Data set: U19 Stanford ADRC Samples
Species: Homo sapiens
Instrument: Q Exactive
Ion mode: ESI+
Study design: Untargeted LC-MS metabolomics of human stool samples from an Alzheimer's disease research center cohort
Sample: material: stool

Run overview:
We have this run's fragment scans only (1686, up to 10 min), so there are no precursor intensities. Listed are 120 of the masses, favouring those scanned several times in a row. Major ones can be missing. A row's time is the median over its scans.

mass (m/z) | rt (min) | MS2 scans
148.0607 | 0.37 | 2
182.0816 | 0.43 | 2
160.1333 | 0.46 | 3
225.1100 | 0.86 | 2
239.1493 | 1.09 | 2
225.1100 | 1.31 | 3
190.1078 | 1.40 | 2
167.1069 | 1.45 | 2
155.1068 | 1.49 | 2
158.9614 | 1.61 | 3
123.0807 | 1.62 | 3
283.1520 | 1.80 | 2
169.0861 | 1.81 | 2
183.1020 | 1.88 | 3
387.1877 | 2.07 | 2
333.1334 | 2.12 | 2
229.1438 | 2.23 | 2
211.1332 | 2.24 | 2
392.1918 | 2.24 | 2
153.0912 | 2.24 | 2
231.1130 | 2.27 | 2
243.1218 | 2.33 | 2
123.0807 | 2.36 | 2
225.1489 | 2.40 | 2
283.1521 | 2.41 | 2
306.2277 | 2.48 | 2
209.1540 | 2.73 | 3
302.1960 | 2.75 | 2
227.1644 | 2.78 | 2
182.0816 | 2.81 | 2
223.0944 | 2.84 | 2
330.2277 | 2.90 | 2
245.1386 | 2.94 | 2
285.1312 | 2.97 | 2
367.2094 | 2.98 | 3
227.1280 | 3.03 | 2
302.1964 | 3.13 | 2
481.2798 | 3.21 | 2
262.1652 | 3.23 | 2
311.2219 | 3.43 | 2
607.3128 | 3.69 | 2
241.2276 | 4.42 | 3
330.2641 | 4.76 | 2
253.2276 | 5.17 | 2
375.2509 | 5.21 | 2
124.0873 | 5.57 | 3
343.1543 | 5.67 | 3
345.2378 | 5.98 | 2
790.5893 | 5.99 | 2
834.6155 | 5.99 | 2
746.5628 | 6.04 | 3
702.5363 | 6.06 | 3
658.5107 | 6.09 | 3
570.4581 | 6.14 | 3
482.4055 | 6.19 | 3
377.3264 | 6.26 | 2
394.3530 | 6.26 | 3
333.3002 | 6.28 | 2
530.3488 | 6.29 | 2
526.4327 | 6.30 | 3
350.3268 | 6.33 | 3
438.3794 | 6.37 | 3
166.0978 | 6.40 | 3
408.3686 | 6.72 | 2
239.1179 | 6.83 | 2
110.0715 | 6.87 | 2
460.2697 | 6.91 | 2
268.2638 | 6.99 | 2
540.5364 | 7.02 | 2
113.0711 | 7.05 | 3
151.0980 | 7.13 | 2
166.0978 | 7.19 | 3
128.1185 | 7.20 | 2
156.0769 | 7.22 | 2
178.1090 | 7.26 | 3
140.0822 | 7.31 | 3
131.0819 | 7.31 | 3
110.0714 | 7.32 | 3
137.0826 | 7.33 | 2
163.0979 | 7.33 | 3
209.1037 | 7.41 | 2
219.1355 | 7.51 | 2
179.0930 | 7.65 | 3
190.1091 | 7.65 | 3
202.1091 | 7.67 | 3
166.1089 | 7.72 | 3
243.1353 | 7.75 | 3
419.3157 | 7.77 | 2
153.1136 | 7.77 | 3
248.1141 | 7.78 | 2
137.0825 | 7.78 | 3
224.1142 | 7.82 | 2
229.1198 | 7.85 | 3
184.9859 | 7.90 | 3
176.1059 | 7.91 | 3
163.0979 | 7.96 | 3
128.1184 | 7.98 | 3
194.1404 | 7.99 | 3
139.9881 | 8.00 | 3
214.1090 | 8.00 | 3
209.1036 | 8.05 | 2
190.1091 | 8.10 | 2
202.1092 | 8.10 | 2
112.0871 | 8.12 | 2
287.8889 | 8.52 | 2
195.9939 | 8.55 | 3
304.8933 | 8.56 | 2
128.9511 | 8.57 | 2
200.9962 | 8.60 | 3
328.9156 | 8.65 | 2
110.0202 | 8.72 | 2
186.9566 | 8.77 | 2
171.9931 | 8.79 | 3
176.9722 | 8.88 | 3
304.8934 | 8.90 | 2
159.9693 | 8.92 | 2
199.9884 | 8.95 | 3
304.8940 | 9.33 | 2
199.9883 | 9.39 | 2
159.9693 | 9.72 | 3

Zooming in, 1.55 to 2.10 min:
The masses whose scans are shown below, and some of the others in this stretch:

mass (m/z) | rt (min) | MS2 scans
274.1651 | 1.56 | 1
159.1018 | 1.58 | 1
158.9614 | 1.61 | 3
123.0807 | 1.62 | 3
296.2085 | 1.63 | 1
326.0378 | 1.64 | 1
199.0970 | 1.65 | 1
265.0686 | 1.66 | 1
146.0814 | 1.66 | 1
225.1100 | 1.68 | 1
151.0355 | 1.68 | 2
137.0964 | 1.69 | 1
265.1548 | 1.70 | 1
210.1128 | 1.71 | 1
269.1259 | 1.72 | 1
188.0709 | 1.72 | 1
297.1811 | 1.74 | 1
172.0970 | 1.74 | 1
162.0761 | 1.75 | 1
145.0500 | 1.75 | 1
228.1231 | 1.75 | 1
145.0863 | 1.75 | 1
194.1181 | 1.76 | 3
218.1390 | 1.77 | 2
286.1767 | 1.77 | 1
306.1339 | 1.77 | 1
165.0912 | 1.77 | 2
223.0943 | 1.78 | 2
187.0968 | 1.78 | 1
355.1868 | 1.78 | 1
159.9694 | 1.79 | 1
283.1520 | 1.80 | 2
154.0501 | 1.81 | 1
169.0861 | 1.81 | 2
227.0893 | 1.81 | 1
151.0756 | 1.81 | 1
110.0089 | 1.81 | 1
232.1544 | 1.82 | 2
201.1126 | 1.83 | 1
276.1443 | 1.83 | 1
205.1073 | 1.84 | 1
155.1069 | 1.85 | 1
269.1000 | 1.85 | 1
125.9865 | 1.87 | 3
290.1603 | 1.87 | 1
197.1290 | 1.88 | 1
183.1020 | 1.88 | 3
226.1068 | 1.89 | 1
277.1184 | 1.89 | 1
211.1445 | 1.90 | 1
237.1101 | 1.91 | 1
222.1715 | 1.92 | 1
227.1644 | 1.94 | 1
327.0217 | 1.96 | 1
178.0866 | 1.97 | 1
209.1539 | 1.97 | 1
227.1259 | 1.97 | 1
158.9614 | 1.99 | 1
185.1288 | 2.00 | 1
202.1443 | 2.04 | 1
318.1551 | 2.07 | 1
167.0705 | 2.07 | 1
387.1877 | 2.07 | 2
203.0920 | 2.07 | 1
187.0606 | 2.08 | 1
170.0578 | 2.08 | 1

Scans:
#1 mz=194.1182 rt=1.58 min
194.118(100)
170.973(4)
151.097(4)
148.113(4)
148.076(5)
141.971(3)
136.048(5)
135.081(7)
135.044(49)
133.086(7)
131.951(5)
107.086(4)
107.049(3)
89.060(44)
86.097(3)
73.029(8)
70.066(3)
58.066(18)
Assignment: Tentative composition C11H16NO2+.
Fragment ions: 58.066 C3H8N+; 70.066 C4H8N+; 73.029 C3H5O2+; 86.097 C5H12N+; 107.049 C7H7O+ (C4H9NO lost); 107.086 C8H11+ (C3H5NO2 lost); 135.044 C8H7O2+ (C3H9N lost); 135.081 C9H11O+ (C2H5NO lost); 148.076 C9H10NO+ (C2H6O lost); 148.113 C10H14N+ (CH2O2 lost); 194.118 C11H16NO2+ (precursor)
Possible structures for C11H16NO2 [M]+ (probability): 30% (3-carboxyphenyl)methyl-trimethylazanium, C[N+](C)(C)Cc1cccc(C(=O)O)c1; 5% (4-carboxyphenyl)methyl-trimethylazanium, C[N+](C)(C)Cc1ccc(C(=O)O)cc1; 65% other

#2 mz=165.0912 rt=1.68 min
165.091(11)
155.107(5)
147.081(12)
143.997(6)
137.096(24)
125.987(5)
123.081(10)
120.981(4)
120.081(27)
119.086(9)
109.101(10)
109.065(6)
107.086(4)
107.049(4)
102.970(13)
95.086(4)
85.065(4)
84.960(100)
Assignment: Losses from the precursor: H2O to 147.081, CO to 137.096. Fragments with one fitting formula: 137.096 C9H13O+, 123.081 C8H11O+, 120.081 C8H10N+, 119.086 C9H11+, 109.101 C8H13+, 109.065 C7H9O+. Possible markers: 120.081 (phenylalanine immonium).

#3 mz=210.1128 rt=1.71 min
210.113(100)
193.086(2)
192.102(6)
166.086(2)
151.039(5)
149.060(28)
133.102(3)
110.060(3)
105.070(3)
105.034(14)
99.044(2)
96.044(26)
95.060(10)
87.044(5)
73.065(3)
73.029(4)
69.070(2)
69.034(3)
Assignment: Ion formula C11H16NO3+; adduct and structure open.
Fragment ions: 69.034 C4H5O+; 69.070 C5H9+; 73.029 C3H5O2+; 73.065 C4H9O+; 87.044 C4H7O2+; 96.044 C5H6NO+; 99.044 C5H7O2+; 105.034 C7H5O+; 105.070 C8H9+; 110.060 C6H8NO+; 133.102 C10H13+ (CH3NO3 lost); 149.060 C9H9O2+ (C2H7NO lost); 151.039 C8H7O3+ (C3H9N lost); 166.086 C9H12NO2+ (C2H4O lost); 192.102 C11H14NO2+ (H2O lost); 193.086 C11H13O3+ (NH3 lost); 210.113 C11H16NO3+ (precursor)

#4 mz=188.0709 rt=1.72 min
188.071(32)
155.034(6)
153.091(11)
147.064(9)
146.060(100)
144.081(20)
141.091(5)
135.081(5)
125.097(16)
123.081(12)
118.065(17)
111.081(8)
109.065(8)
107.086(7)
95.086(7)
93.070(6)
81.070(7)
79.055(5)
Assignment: Ion formula C11H10NO2+; adduct and structure open.
Fragment ions: 79.055 C6H7+; 118.065 C8H8N+ (C3H2O2 lost); 144.081 C10H10N+ (CO2 lost); 146.060 C9H8NO+ (C2H2O lost); 188.071 C11H10NO2+ (precursor)

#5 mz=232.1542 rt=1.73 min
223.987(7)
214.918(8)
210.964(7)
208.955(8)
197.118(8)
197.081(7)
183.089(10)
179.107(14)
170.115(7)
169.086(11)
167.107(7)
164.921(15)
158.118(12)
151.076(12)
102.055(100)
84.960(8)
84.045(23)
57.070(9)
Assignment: Tentative composition C11H22NO4+. Class: Carboxylic acids and derivatives.
Fragment ions: 57.070 C4H9+; 84.045 C4H6NO+; 102.055 C4H8NO2+; 151.076 C9H11O2+; 158.118 C8H16NO2+ (C3H6O2 lost); 167.107 C10H15O2+; 169.086 C9H13O3+; 179.107 C11H15O2+ (2 H2O + NH3 lost); 197.118 C11H17O3+ (H2O + NH3 lost)

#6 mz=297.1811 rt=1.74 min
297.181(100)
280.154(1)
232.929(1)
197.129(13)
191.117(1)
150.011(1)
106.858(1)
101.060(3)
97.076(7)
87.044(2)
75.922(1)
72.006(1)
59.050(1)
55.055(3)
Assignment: Ion formula C15H25N2O4+; adduct and structure open. Class: Carboxylic acids and derivatives. A better scan would help confirm this.
Fragment ions: 55.055 C4H7+; 59.050 C3H7O+; 87.044 C4H7O2+; 97.076 C5H9N2+; 101.060 C5H9O2+; 191.117 C11H15N2O+; 197.129 C10H17N2O2+; 280.154 C15H22NO4+ (NH3 lost); 297.181 C15H25N2O4+ (precursor)
Possible structures for C15H24N2O4 [M+H]+ (probability): 12% CCCC(=O)NC(CCCCNCc1ccco1)C(=O)O (in silico); 88% other

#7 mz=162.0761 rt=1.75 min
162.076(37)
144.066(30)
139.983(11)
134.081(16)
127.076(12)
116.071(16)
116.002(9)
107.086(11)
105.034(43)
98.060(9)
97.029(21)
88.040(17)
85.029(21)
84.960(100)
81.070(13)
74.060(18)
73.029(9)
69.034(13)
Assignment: Ion formula C6H12NO4+; adduct and structure open.

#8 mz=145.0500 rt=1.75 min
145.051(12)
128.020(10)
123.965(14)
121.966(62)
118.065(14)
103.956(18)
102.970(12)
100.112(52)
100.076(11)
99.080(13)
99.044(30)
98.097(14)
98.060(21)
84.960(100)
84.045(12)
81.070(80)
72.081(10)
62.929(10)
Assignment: Ion formula C6H9O4+; adduct and structure open. Much of the strong signal is not assigned to this ion.

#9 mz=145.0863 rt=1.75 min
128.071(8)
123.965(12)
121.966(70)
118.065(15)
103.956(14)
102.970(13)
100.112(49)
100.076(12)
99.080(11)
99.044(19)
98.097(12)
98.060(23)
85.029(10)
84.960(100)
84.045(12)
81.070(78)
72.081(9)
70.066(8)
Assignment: Ion C7H13O3+, likely [M+H]+ of C7H12O3; structure open. Much of the strong signal is not assigned to this ion.

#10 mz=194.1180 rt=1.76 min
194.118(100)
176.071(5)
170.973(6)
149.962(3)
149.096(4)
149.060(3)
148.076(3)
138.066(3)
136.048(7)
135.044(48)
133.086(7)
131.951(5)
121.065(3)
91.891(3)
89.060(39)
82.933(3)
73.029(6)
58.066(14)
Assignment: Tentative composition C11H16NO2+.
Fragment ions: 58.066 C3H8N+; 73.029 C3H5O2+; 121.065 C8H9O+ (C3H7NO lost); 135.044 C8H7O2+ (C3H9N lost); 148.076 C9H10NO+ (C2H6O lost); 149.060 C9H9O2+ (C2H7N lost); 149.096 C10H13O+ (CH3NO lost); 194.118 C11H16NO2+ (precursor)
Possible structures for C11H16NO2 [M]+ (probability): 30% (3-carboxyphenyl)methyl-trimethylazanium, C[N+](C)(C)Cc1cccc(C(=O)O)c1; 5% (4-carboxyphenyl)methyl-trimethylazanium, C[N+](C)(C)Cc1ccc(C(=O)O)cc1; 65% other

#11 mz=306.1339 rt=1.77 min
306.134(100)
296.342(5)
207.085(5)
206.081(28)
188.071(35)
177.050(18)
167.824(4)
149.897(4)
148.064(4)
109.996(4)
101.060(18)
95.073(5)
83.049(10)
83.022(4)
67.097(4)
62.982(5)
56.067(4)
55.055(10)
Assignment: Ion C16H20NO5+, likely [M+H]+ of C16H19NO5; structure open.
Fragment ions: 55.055 C4H7+; 83.049 C5H7O+; 101.060 C5H9O2+; 188.071 C11H10NO2+; 206.081 C11H12NO3+; 306.134 C16H20NO5+ (precursor)

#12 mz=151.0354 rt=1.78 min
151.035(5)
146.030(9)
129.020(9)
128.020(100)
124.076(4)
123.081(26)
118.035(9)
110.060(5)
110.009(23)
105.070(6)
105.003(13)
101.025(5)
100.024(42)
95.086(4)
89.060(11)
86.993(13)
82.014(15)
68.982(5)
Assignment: Probably not a sample metabolite as such: magnesium adduct ion, MgC5H7N2O2+.

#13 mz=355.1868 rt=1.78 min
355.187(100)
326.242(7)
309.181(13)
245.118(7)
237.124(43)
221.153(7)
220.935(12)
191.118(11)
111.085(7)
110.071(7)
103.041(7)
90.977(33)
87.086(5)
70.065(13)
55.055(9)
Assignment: Tentative composition C17H27N2O6+.
Fragment ions: 55.055 C4H7+; 70.065 C4H8N+; 103.041 C7H5N+•; 191.118 C11H15N2O+; 221.153 C14H21O2+; 237.124 C12H17N2O3+; 245.118 C15H17O3+; 309.181 C16H25N2O4+ (CH2O2 lost); 355.187 C17H27N2O6+ (precursor)
Possible structures for C17H26N2O6 [M+H]+ (probability): 45% CC(C)CC1C(=O)N2CCCC2C2(O)OC(C(=O)O)(C(C)C)C(=O)N12; 10% CC(C)(C)OC(=O)N1CCN(C(=O)C2C3CCC(O3)C2C(=O)O)CC1; 45% other

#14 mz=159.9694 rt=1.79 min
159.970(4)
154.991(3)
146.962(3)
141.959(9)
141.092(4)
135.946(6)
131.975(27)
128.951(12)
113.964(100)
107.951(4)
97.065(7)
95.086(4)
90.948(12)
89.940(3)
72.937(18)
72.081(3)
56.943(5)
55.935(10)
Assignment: Reads as inorganic or metal-containing ion.

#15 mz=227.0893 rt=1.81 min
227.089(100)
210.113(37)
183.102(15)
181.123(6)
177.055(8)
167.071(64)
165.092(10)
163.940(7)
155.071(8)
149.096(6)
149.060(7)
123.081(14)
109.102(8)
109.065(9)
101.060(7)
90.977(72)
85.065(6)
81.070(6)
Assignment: Ion formula C9H16NaO5+; adduct and structure open. Another ion of the same compound would help confirm this.

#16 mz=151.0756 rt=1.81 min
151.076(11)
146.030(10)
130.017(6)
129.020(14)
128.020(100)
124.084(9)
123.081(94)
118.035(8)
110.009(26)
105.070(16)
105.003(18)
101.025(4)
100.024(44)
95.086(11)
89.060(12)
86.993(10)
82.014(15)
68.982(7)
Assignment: Ion formula C9H11O2+; adduct and structure open. Much of the strong signal is not assigned to this ion.

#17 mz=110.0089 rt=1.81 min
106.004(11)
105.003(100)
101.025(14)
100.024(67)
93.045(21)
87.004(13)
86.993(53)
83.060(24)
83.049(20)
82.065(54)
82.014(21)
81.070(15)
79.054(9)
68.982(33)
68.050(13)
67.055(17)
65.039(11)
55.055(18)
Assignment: Probably not a sample metabolite as such: magnesium adduct ion, MgC3H4NO2+.

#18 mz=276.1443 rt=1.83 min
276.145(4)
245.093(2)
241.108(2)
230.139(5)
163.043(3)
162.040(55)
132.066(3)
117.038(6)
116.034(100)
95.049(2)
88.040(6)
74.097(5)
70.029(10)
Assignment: Tentative composition C12H22NO6+.
Fragment ions: 70.029 C3H4NO+; 74.097 C4H12N+; 88.040 C3H6NO2+; 116.034 C4H6NO3+; 162.040 C5H8NO5+; 230.139 C11H20NO4+ (CH2O2 lost); 276.145 C12H22NO6+ (precursor)

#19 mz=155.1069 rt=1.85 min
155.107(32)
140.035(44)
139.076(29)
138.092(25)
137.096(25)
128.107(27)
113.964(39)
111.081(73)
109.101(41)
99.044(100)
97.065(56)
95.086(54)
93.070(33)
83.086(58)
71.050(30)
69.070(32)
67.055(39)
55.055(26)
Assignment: Losses from the precursor: H2O to 137.096, CH2O2 to 109.101, C4H8 to 99.044, C2H4O2 to 95.086. Fragments with one fitting formula: 137.096 C9H13O+, 111.081 C7H11O+, 109.101 C8H13+, 99.044 C5H7O2+, 97.065 C6H9O+, 95.086 C7H11+, 93.070 C7H9+, 83.086 C6H11+, 71.050 C4H7O+, 69.070 C5H9+, 67.055 C5H7+, 55.055 C4H7+.

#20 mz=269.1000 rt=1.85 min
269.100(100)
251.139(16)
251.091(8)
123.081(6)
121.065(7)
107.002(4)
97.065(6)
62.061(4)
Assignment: Tentative composition C11H18NaO6+.

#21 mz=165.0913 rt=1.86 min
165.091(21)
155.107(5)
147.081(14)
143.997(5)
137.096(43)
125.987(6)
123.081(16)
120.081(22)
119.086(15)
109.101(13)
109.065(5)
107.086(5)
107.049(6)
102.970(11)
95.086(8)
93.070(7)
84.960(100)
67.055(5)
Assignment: Losses from the precursor: H2O to 147.081, CO to 137.096, C2H2O to 123.081, CH2O2 to 119.086. Fragments with one fitting formula: 137.096 C9H13O+, 123.081 C8H11O+, 120.081 C8H10N+, 119.086 C9H11+, 109.101 C8H13+, 109.065 C7H9O+, 107.086 C8H11+, 107.049 C7H7O+, 95.086 C7H11+, 93.070 C7H9+. Possible markers: 120.081 (phenylalanine immonium).

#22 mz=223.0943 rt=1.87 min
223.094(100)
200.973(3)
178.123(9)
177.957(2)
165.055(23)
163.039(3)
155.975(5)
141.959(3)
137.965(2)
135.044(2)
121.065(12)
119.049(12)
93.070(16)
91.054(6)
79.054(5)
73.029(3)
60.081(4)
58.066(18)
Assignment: Ion C10H16NaO4+, likely [M+Na]+ of C10H16O4; structure open.

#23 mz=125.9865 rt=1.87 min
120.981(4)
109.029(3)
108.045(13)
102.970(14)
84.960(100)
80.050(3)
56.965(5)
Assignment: Probably not a sample metabolite as such: calcium adduct ion, CaC3H4NO2+.

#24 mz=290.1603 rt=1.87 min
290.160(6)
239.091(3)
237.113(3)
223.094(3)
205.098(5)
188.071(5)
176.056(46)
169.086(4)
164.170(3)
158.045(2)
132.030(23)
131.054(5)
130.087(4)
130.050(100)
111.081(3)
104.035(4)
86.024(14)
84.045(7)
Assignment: Ion C13H24NO6+, likely [M+H]+ of C13H23NO6; structure open. Class: Carboxylic acids and derivatives.
Fragment ions: 84.045 C4H6NO+; 86.024 C3H4NO2+; 130.050 C5H8NO3+; 132.030 C4H6NO4+; 176.056 C6H10NO5+; 188.071 C11H10NO2+; 290.160 C13H24NO6+ (precursor)
Possible structures for C13H23NO6 [M+H]+ (probability): 13% 2-(3-hydroxyoctanoylamino)pentanedioic acid, CCCCCC(O)CC(=O)NC(CCC(=O)O)C(=O)O (in silico); 6% O=C(O)CCC(NC(=O)CCCCCCCO)C(=O)O (in silico); 81% other

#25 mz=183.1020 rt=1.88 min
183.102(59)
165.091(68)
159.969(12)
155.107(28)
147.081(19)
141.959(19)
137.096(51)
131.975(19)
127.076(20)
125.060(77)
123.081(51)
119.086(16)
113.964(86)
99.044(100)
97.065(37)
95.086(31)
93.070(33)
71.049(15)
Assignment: Ion C10H15O3+, likely [M+H]+ of C10H14O3; structure open.
Fragment ions: 71.049 C4H7O+; 93.070 C7H9+ (C3H6O3 lost); 95.086 C7H11+ (C3H4O3 lost); 97.065 C6H9O+ (C4H6O2 lost); 99.044 C5H7O2+ (C5H8O lost); 119.086 C9H11+ (CH2O2 + H2O lost); 123.081 C8H11O+ (C2H4O2 lost); 125.060 C7H9O2+ (C3H6O lost); 127.076 C7H11O2+ (C3H4O lost); 137.096 C9H13O+ (CH2O2 lost); 147.081 C10H11O+ (2 H2O lost); 155.107 C9H15O2+ (CO lost); 165.091 C10H13O2+ (H2O lost); 183.102 C10H15O3+ (precursor)

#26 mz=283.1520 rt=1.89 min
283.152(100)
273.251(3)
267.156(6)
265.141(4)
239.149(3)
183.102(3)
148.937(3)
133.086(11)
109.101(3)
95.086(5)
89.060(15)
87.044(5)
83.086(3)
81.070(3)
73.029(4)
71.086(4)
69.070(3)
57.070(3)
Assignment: Tentative composition C13H24NaO5+. This spectrum alone may not be enough to confirm it.
Fragment ions: 57.070 C4H9+; 69.070 C5H9+; 71.086 C5H11+; 73.029 C3H5O2+; 81.070 C6H9+; 83.086 C6H11+; 87.044 C4H7O2+; 89.060 C4H9O2+; 95.086 C7H11+; 109.101 C8H13+; 133.086 C6H13O3+; 183.102 C10H15O3+; 265.141 C13H22NaO4+ (H2O lost); 283.152 C13H24NaO5+ (precursor)

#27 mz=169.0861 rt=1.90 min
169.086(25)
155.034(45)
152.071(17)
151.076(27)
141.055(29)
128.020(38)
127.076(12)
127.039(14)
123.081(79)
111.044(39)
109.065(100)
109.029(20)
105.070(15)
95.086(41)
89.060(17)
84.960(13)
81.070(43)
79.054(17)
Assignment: Ion C9H13O3+, likely [M+H]+ of C9H12O3; structure open.
Fragment ions: 79.054 C6H7+ (C3H6O3 lost); 81.070 C6H9+ (C3H4O3 lost); 89.060 C4H9O2+ (C5H4O lost); 95.086 C7H11+ (C2H2O3 lost); 105.070 C8H9+ (CH2O2 + H2O lost); 109.029 C6H5O2+ (C3H8O lost); 109.065 C7H9O+ (C2H4O2 lost); 111.044 C6H7O2+ (C3H6O lost); 123.081 C8H11O+ (CH2O2 lost); 127.039 C6H7O3+ (C3H6 lost); 127.076 C7H11O2+ (C2H2O lost); 141.055 C7H9O3+ (C2H4 lost); 151.076 C9H11O2+ (H2O lost); 169.086 C9H13O3+ (precursor)
Possible structures for C9H12O3 [M+H]+ (probability): 15% 3-methyl-2-(3-oxobutyl)-2H-furan-5-one, CC(=O)CCC1OC(=O)C=C1C; 8% CC(=O)CCC1=C(C)COC1=O (in silico); 5% 3,5-dimethyl-5-(2-oxopropyl)furan-2-one, CC(=O)CC1(C)C=C(C)C(=O)O1; 3% 2-(3-oxobutyl)cyclopentane-1,3-dione, CC(=O)CCC1C(=O)CCC1=O; 69% other

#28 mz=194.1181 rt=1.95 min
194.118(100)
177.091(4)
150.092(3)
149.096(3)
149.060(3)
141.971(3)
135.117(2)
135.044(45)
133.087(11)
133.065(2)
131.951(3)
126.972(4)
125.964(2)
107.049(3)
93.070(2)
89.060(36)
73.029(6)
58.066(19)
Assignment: Tentative composition C11H16NO2+.
Fragment ions: 58.066 C3H8N+; 73.029 C3H5O2+; 93.070 C7H9+; 107.049 C7H7O+ (C4H9NO lost); 133.065 C9H9O+ (C2H7NO lost); 135.044 C8H7O2+ (C3H9N lost); 135.117 C10H15+ (CHNO2 lost); 149.060 C9H9O2+ (C2H7N lost); 149.096 C10H13O+ (CH3NO lost); 150.092 C9H12NO+ (C2H4O lost); 177.091 C11H13O2+ (NH3 lost); 194.118 C11H16NO2+ (precursor)
Possible structures for C11H16NO2 [M]+ (probability): 30% (3-carboxyphenyl)methyl-trimethylazanium, C[N+](C)(C)Cc1cccc(C(=O)O)c1; 5% (4-carboxyphenyl)methyl-trimethylazanium, C[N+](C)(C)Cc1ccc(C(=O)O)cc1; 65% other

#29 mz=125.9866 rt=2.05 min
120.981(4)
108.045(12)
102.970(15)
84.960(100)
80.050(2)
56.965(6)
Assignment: Probably not a sample metabolite as such: calcium adduct ion, CaC3H4NO2+.

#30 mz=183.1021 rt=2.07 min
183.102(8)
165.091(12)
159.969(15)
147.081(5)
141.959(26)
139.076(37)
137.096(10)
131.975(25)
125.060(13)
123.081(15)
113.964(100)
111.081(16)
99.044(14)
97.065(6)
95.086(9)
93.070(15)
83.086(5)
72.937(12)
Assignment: Ion C10H15O3+, likely [M+H]+ of C10H14O3; structure open. Much of the strong signal is not assigned to this ion.

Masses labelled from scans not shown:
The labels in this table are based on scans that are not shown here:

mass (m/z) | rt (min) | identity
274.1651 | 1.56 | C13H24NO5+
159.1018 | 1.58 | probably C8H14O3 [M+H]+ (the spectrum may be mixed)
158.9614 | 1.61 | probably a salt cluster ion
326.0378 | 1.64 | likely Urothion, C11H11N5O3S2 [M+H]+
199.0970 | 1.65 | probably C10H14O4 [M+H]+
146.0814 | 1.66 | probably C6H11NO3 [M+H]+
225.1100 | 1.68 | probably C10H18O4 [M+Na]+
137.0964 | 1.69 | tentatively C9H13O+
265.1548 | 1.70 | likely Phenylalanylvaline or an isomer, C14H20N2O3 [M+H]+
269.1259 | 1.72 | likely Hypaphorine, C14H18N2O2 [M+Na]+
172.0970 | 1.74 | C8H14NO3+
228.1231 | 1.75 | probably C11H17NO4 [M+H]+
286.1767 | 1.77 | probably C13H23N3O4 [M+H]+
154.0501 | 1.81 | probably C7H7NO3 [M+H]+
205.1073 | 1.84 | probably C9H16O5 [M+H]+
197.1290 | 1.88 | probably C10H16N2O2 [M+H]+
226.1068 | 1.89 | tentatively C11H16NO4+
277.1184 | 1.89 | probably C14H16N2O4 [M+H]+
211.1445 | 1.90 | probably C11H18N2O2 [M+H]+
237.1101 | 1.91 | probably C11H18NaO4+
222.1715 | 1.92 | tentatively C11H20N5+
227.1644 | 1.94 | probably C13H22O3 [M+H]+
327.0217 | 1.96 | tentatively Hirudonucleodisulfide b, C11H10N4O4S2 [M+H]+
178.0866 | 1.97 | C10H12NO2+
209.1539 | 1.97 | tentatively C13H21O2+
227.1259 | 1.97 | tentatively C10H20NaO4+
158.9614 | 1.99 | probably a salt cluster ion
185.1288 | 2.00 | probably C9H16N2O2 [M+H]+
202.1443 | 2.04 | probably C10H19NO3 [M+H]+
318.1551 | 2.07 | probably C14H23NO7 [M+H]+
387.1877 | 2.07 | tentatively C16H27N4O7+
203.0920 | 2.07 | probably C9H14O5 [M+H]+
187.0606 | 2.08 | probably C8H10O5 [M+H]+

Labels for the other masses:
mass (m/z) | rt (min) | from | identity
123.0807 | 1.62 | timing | probably [M+H-2H2O]+ of the molecule that gives 159.1018 (C8H14O3)
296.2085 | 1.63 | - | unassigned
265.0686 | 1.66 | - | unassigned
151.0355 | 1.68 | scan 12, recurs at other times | probably a magnesium adduct ion (perhaps background, or a peak's tail)
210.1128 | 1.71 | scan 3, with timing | probably [M+H-H2O]+ of the molecule that gives 228.1231 (C11H17NO4)
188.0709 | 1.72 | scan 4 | C11H10NO2+
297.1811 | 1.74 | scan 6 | probably C15H25N2O4+
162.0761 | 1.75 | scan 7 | probably C6H12NO4+
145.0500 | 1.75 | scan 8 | probably C6H9O4+ (the spectrum may be mixed)
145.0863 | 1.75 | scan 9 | probably C7H12O3 [M+H]+ (the spectrum may be mixed)
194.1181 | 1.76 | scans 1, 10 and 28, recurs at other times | tentatively C11H16NO2+ (perhaps background, or a peak's tail)
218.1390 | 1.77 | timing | probably [M+NH4]+ of the molecule that gives 223.0943 (C10H16O4)
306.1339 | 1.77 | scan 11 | probably C16H19NO5 [M+H]+
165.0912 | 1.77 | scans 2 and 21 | unassigned
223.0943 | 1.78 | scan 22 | probably C10H16O4 [M+Na]+
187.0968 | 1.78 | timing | probably [M+H-H2O]+ of the molecule that gives 205.1073 (C9H16O5)
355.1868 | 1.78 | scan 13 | tentatively C17H27N2O6+
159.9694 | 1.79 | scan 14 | probably an inorganic or metal-containing ion
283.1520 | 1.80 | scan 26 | tentatively C13H24NaO5+
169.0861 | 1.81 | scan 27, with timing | probably [M+H-2H2O]+ of the molecule that gives 205.1073 (C9H16O5)
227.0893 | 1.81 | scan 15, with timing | probably [M+Na]+ of the molecule that gives 205.1073 (C9H16O5)
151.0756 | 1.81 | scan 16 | probably C9H11O2+ (the spectrum may be mixed)
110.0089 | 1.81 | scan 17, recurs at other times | probably a magnesium adduct ion (perhaps background, or a peak's tail)
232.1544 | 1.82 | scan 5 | tentatively C11H22NO4+
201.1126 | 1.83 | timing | probably [M+H]+ of the molecule that gives 223.0943 (C10H16O4)
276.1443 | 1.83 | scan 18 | tentatively C12H22NO6+
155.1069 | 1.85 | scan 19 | unassigned
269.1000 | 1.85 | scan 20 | tentatively C11H18NaO6+
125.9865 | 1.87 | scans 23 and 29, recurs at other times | probably a calcium adduct ion (perhaps background, or a peak's tail)
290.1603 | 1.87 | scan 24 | probably C13H23NO6 [M+H]+
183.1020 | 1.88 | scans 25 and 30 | probably C10H14O3 [M+H]+
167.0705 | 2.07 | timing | probably [M+H-2H2O]+ of the molecule that gives 203.0920 (C9H14O5)
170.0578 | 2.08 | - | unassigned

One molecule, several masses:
- At 1.58 min, 2 masses probably come from one molecule, C8H14O3: 159.1018 [M+H]+ and 123.0807 [M+H-2H2O]+.
- At 1.75 min, 2 masses probably come from one molecule, C11H17NO4: 228.1231 [M+H]+ and 210.1128 [M+H-H2O]+.
- At 1.78 min, 3 masses probably come from one molecule, C10H16O4: 223.0943 [M+Na]+, 201.1126 [M+H]+ and 218.1390 [M+NH4]+.
- At 1.84 min, 4 masses probably come from one molecule, C9H16O5: 205.1073 [M+H]+, 227.0893 [M+Na]+, 187.0968 [M+H-H2O]+ and 169.0861 [M+H-2H2O]+.
- At 2.07 min, 2 masses probably come from one molecule, C9H14O5: 203.0920 [M+H]+ and 167.0705 [M+H-2H2O]+.